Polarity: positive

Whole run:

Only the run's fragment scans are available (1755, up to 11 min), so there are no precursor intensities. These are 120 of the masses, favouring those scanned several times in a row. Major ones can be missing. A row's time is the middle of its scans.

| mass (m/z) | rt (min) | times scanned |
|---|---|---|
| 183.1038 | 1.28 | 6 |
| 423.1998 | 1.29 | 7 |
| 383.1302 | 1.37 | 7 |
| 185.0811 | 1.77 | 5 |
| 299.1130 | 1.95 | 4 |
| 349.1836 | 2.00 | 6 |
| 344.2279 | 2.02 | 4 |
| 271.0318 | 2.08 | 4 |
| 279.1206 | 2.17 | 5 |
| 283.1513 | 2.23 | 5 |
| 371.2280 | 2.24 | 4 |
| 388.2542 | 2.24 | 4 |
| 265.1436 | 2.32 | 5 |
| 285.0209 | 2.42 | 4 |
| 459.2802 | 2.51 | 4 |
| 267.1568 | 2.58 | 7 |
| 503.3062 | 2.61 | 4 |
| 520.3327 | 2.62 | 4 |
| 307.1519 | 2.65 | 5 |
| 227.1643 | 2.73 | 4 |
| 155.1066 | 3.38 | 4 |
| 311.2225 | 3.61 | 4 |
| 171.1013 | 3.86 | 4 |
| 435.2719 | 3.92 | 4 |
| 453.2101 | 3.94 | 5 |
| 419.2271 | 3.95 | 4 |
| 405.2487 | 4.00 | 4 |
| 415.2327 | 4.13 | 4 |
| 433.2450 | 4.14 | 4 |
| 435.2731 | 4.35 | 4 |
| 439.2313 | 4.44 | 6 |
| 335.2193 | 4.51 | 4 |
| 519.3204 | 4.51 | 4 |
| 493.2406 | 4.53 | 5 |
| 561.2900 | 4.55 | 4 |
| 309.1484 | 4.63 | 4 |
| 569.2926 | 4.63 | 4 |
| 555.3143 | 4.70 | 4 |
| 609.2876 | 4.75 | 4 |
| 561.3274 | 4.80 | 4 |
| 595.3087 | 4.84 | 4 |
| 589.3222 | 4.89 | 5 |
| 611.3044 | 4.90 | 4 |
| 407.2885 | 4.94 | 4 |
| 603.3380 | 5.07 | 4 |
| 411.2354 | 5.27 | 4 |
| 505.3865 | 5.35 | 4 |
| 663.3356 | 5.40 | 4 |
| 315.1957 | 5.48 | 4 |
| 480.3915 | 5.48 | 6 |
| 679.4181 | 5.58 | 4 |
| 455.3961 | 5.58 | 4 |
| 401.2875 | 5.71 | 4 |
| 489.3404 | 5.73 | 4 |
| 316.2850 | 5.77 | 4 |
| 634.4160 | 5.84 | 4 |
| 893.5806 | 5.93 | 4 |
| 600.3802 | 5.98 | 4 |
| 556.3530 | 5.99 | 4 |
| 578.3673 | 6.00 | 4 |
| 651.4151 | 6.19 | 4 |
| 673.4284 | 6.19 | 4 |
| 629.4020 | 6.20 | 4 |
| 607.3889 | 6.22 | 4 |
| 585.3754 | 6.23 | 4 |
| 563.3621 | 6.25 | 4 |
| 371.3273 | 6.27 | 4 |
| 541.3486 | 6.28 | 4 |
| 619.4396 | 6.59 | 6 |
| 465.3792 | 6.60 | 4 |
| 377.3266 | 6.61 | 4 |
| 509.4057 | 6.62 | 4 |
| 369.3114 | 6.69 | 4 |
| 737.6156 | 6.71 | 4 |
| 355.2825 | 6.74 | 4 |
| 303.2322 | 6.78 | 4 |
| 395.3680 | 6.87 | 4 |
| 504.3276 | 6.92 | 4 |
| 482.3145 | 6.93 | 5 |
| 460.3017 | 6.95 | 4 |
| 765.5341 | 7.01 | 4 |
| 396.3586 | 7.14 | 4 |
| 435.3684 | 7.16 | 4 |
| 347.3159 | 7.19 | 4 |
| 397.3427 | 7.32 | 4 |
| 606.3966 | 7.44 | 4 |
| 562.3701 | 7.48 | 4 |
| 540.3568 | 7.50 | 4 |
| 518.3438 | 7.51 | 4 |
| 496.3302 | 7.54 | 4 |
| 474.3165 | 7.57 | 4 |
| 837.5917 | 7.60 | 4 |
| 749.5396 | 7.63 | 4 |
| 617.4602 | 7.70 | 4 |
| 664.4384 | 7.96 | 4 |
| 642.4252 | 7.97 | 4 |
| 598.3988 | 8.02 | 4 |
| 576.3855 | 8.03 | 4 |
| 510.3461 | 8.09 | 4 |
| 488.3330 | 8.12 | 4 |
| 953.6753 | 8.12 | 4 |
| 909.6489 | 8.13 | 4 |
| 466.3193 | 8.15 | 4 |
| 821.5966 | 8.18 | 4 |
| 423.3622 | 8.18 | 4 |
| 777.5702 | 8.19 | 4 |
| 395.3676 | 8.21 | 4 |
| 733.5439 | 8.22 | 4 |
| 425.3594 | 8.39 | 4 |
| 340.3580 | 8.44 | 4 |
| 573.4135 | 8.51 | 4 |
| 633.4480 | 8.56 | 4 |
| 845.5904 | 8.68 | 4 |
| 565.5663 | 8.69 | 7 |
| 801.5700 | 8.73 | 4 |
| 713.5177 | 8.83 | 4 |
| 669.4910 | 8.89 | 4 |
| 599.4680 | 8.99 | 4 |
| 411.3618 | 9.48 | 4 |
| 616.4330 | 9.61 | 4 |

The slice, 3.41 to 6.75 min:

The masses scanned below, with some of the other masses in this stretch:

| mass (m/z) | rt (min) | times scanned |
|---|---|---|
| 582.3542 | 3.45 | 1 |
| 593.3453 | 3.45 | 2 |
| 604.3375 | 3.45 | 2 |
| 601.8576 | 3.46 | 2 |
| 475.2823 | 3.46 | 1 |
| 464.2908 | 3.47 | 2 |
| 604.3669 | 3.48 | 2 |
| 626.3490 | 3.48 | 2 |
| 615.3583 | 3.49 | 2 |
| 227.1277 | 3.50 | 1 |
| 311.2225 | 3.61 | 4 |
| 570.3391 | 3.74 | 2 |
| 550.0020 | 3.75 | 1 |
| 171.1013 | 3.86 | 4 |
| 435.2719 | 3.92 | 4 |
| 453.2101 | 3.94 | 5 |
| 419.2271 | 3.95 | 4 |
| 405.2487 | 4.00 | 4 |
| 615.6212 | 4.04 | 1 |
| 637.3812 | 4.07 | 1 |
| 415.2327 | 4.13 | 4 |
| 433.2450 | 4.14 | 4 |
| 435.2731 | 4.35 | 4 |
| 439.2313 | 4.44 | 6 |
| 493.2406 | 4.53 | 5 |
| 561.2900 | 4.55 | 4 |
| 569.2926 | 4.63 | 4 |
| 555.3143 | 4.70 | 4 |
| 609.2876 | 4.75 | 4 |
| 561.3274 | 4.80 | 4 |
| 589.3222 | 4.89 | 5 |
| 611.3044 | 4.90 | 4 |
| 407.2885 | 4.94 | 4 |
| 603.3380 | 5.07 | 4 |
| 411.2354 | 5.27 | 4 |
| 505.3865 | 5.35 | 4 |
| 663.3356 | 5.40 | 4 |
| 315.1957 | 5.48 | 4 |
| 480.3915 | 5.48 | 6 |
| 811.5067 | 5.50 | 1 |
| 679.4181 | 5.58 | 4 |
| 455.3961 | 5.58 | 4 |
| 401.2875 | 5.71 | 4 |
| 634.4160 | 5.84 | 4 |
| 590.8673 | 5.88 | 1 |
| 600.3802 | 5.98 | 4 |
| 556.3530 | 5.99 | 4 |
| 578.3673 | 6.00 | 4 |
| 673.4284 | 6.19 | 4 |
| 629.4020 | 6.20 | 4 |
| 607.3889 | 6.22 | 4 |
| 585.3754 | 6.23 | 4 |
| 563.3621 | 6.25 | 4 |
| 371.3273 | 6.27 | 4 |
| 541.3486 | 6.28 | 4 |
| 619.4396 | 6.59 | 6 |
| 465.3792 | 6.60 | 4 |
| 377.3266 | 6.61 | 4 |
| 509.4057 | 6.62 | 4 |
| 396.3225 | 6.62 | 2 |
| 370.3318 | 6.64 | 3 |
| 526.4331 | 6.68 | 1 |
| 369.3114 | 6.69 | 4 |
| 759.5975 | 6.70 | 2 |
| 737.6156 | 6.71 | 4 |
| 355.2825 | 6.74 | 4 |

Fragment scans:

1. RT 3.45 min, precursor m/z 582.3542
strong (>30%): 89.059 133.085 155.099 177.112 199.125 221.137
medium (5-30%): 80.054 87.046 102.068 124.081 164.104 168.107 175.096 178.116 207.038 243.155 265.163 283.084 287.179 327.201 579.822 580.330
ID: By mass alone: 89.059 C4H9O2+. Possible markers: 89.059 (polyethylene glycol unit).

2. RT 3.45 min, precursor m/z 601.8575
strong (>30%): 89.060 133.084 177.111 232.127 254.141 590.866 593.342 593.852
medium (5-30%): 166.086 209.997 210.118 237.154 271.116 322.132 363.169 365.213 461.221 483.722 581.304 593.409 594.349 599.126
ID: By mass alone: 166.086 C9H12NO2+, 89.060 C4H9O2+. Possible markers: 89.060 (polyethylene glycol unit).

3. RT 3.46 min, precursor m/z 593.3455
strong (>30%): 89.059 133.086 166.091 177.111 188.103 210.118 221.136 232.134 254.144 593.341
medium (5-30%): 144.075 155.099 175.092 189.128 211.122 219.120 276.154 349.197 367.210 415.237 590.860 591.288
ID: By mass alone: 133.086 C6H13O3+, 89.059 C4H9O2+. Possible markers: 133.086 (polyethylene glycol unit), 89.059 (polyethylene glycol unit).

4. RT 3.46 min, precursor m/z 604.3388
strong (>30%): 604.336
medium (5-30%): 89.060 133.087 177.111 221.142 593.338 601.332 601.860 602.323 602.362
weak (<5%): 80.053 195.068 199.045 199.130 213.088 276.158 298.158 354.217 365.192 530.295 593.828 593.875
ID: By mass alone: 89.060 C4H9O2+. Possible markers: 89.060 (polyethylene glycol unit).

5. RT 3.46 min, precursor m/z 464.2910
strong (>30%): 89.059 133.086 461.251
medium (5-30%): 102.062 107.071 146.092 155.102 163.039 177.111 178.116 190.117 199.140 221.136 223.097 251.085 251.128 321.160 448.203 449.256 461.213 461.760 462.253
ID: By mass alone: 146.092 C5H12N3O2+, 133.086 C6H13O3+, 107.071 C4H11O3+. Possible markers: 133.086 (polyethylene glycol unit).

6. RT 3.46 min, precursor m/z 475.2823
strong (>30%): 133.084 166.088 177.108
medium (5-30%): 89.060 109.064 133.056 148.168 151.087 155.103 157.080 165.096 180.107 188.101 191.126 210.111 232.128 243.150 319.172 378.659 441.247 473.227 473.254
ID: By mass alone: 151.087 C8H11N2O+, 109.064 C7H9O+.

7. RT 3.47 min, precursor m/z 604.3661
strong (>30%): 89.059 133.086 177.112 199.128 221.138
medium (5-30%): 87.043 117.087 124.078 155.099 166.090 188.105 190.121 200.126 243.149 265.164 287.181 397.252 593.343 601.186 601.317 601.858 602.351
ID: Ion formula probably C30H54NO11+. A better scan would help confirm this. Confidence 0.85.

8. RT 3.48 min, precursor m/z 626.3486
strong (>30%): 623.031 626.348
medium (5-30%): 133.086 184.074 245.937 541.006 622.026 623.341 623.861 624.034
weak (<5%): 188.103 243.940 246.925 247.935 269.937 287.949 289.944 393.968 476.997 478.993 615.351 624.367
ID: Ion formula probably C30H53NNaO11+. Another ion of the same compound would help confirm this. Much of the strong signal is not assigned to this ion.

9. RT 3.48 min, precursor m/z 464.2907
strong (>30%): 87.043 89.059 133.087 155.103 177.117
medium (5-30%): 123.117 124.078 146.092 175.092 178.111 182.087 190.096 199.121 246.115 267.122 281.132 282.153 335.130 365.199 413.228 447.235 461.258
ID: Assigned product ions: 365.199 C26H25N2+, 146.092 C5H12N3O2+, 123.117 C9H15+, 87.043 C4H7O2+. Ion formula probably C28H38N3O3+.

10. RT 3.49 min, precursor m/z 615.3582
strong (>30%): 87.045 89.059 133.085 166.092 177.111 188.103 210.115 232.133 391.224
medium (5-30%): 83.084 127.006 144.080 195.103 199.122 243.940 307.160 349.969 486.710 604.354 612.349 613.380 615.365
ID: By mass alone: 144.080 C10H10N+, 89.059 C4H9O2+. Possible markers: 89.059 (polyethylene glycol unit).

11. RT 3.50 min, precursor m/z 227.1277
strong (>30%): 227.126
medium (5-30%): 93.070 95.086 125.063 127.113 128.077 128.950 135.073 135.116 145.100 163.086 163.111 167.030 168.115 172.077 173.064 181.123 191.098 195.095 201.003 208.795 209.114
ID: Losses from the precursor: CH2O2 to 181.123, CH2O2 + H2O to 163.111, C5H8O4 to 95.086. Assigned product ions: 181.123 C11H17O2+, 163.111 C11H15O+, 145.100 C11H13+, 135.116 C10H15+, 95.086 C7H11+, 93.070 C7H9+. Composition C12H19O4+; not identified further.

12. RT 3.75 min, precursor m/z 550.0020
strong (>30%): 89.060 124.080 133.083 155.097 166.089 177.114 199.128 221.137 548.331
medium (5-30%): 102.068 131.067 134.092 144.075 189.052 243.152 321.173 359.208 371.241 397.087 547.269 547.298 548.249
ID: By mass alone: 89.060 C4H9O2+. Possible markers: 89.060 (polyethylene glycol unit).

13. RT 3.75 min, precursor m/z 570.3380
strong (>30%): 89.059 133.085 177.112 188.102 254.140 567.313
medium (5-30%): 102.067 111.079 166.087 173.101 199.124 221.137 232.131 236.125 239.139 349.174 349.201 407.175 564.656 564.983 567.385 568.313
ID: By mass alone: 89.059 C4H9O2+. Possible markers: 89.059 (polyethylene glycol unit).

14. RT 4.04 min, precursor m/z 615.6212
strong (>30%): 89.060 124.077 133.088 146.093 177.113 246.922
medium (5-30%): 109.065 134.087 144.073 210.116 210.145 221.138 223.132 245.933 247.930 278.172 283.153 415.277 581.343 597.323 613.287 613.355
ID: By mass alone: 109.065 C7H9O+, 89.060 C4H9O2+. Possible markers: 89.060 (polyethylene glycol unit).

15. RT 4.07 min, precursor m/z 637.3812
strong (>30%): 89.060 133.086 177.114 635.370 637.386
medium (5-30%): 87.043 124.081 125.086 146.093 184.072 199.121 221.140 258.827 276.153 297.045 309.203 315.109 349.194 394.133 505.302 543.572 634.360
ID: By mass alone: 133.086 C6H13O3+, 89.060 C4H9O2+, 87.043 C4H7O2+. Possible markers: 133.086 (polyethylene glycol unit), 89.060 (polyethylene glycol unit).

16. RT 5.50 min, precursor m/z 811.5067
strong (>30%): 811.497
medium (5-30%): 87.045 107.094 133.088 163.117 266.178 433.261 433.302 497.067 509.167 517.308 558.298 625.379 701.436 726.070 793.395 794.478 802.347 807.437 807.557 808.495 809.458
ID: Losses from the precursor: NH3 to 794.478.

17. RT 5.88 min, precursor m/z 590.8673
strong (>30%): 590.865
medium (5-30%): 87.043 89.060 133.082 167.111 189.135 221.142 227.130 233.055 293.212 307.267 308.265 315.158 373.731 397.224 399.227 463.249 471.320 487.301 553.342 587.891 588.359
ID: By mass alone: 89.060 C4H9O2+, 87.043 C4H7O2+. Possible markers: 89.060 (polyethylene glycol unit).

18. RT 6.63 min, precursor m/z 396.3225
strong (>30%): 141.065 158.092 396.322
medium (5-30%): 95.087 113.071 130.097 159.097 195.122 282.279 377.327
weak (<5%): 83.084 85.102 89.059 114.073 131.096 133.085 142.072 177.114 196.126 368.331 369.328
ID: Peaks explained: 158.092 C6H12N3O2+, 141.065 C6H9N2O2+, 113.071 C5H9N2O+. Ion formula probably C22H42N3O3+. Confidence 0.74. Class: Carboxylic acids and derivatives.

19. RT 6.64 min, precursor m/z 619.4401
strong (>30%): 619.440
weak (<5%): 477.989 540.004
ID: Composition C31H64NaO10+; not identified further. Another ion of the same compound would help confirm this.

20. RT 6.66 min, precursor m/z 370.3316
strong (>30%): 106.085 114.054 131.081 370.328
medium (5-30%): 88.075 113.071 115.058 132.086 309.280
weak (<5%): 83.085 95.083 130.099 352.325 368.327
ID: By mass alone: 131.081 C5H11N2O2+, 114.054 C5H8NO2+, 113.071 C5H9N2O+, 106.085 C4H12NO2+, 88.075 C4H10NO+.

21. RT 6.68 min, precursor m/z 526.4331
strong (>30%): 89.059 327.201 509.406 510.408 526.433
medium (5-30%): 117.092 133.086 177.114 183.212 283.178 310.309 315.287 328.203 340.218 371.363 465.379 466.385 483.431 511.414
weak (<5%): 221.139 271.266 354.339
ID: Losses from the precursor: NH3 to 509.406. Ion C27H60NO8+, likely [M+NH4]+ of C27H56O8; structure open. Confidence 0.89.
Structure candidates for C27H56O8 [M+NH4]+, most likely first:
- CCCCCCCCCCCCCOCCOCCOCCOCCOCCOCCOCCO: 0.23
- CC(C)CCCCCCCCCCOCCOCCOCCOCCOCCOCCOCCO: 0.16
- something else: 0.61

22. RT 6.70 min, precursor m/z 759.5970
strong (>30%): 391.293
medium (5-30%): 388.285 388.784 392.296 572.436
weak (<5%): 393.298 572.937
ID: Ion formula probably C42H80N4NaO6+. Another ion of the same compound would help confirm this. Confidence 0.85.

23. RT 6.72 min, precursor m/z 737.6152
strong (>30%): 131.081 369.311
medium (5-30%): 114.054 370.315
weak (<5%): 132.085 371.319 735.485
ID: Ion formula probably C42H81N4O6+. Confidence 0.87.

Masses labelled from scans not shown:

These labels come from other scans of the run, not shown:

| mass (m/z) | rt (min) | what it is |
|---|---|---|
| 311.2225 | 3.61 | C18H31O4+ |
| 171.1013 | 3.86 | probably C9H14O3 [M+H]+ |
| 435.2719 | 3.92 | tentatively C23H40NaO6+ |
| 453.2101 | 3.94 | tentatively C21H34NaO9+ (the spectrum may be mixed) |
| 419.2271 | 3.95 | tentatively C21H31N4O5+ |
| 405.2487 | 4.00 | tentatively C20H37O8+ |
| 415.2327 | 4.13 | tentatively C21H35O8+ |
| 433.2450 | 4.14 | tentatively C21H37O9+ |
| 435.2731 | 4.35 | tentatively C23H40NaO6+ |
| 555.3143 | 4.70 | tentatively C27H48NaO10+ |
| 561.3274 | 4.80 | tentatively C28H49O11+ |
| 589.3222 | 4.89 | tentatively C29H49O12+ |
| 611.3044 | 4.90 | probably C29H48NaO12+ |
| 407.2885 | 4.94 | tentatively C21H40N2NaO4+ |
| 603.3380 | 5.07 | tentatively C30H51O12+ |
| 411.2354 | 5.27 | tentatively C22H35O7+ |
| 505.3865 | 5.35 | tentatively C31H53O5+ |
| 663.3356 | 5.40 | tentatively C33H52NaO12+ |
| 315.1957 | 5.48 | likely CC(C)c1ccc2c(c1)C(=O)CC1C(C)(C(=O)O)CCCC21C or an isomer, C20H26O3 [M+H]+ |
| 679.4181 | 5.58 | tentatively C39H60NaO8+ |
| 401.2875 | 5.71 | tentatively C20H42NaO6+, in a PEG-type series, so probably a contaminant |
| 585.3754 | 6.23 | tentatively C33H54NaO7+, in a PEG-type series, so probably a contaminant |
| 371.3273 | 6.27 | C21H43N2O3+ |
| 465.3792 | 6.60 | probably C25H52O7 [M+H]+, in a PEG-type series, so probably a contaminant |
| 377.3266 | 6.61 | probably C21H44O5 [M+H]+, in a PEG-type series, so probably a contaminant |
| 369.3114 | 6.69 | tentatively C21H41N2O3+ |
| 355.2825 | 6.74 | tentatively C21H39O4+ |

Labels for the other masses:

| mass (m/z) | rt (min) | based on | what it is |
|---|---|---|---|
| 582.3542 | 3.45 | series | probably an ethoxylated polymer, one of a series 44.026 Da apart in neutral mass |
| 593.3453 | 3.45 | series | probably an ethoxylated polymer, one of a series 44.026 Da apart in neutral mass |
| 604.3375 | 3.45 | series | probably an ethoxylated polymer, one of a series 44.026 Da apart in neutral mass |
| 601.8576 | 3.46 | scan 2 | unlabelled |
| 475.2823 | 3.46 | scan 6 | unlabelled |
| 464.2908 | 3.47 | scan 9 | tentatively C28H38N3O3+ |
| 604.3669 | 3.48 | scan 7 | tentatively C30H54NO11+, in a PEG-type series, so probably a contaminant |
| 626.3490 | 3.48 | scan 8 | tentatively C30H53NNaO11+ (the spectrum may be mixed), in a PEG-type series, so probably a contaminant |
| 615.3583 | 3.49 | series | probably an ethoxylated polymer, one of a series 44.026 Da apart in neutral mass |
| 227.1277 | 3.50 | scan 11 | probably C12H19O4+ |
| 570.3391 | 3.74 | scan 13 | unlabelled |
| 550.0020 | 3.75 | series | probably an ethoxylated polymer, one of a series 44.026 Da apart in neutral mass |
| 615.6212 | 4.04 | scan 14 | unlabelled |
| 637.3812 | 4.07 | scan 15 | unlabelled |
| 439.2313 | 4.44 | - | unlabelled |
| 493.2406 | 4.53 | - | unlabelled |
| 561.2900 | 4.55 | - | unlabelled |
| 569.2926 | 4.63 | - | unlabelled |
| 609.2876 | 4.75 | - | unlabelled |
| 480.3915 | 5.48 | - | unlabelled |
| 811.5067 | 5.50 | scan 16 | unlabelled |
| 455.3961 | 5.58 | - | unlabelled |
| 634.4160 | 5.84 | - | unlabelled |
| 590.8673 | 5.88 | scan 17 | unlabelled |
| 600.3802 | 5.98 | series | probably an ethoxylated polymer, one of a series 44.026 Da apart in neutral mass |
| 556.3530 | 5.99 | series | probably an ethoxylated polymer, one of a series 44.026 Da apart in neutral mass |
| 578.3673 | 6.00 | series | probably an ethoxylated polymer, one of a series 44.026 Da apart in neutral mass |
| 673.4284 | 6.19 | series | probably an ethoxylated polymer, one of a series 44.026 Da apart in neutral mass |
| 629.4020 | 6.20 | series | probably an ethoxylated polymer, one of a series 44.026 Da apart in neutral mass |
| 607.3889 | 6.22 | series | probably an ethoxylated polymer, one of a series 44.026 Da apart in neutral mass |
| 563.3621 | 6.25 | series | probably an ethoxylated polymer, one of a series 44.026 Da apart in neutral mass |
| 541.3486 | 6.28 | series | probably an ethoxylated polymer, one of a series 44.026 Da apart in neutral mass |
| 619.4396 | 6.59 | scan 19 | probably C31H64NaO10+ |
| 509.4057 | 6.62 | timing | probably [M+H]+ of the molecule that gives 526.4331 (C27H56O8) |
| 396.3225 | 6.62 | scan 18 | tentatively C22H42N3O3+ |
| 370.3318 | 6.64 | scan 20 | unlabelled |
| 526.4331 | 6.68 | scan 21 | probably C27H56O8 [M+NH4]+ |
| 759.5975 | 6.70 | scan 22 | tentatively C42H80N4NaO6+ |
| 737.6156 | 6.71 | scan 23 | tentatively C42H81N4O6+ |

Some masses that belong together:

- At 6.68 min, 2 masses probably come from one molecule, C27H56O8: 526.4331 [M+NH4]+ and 509.4057 [M+H]+.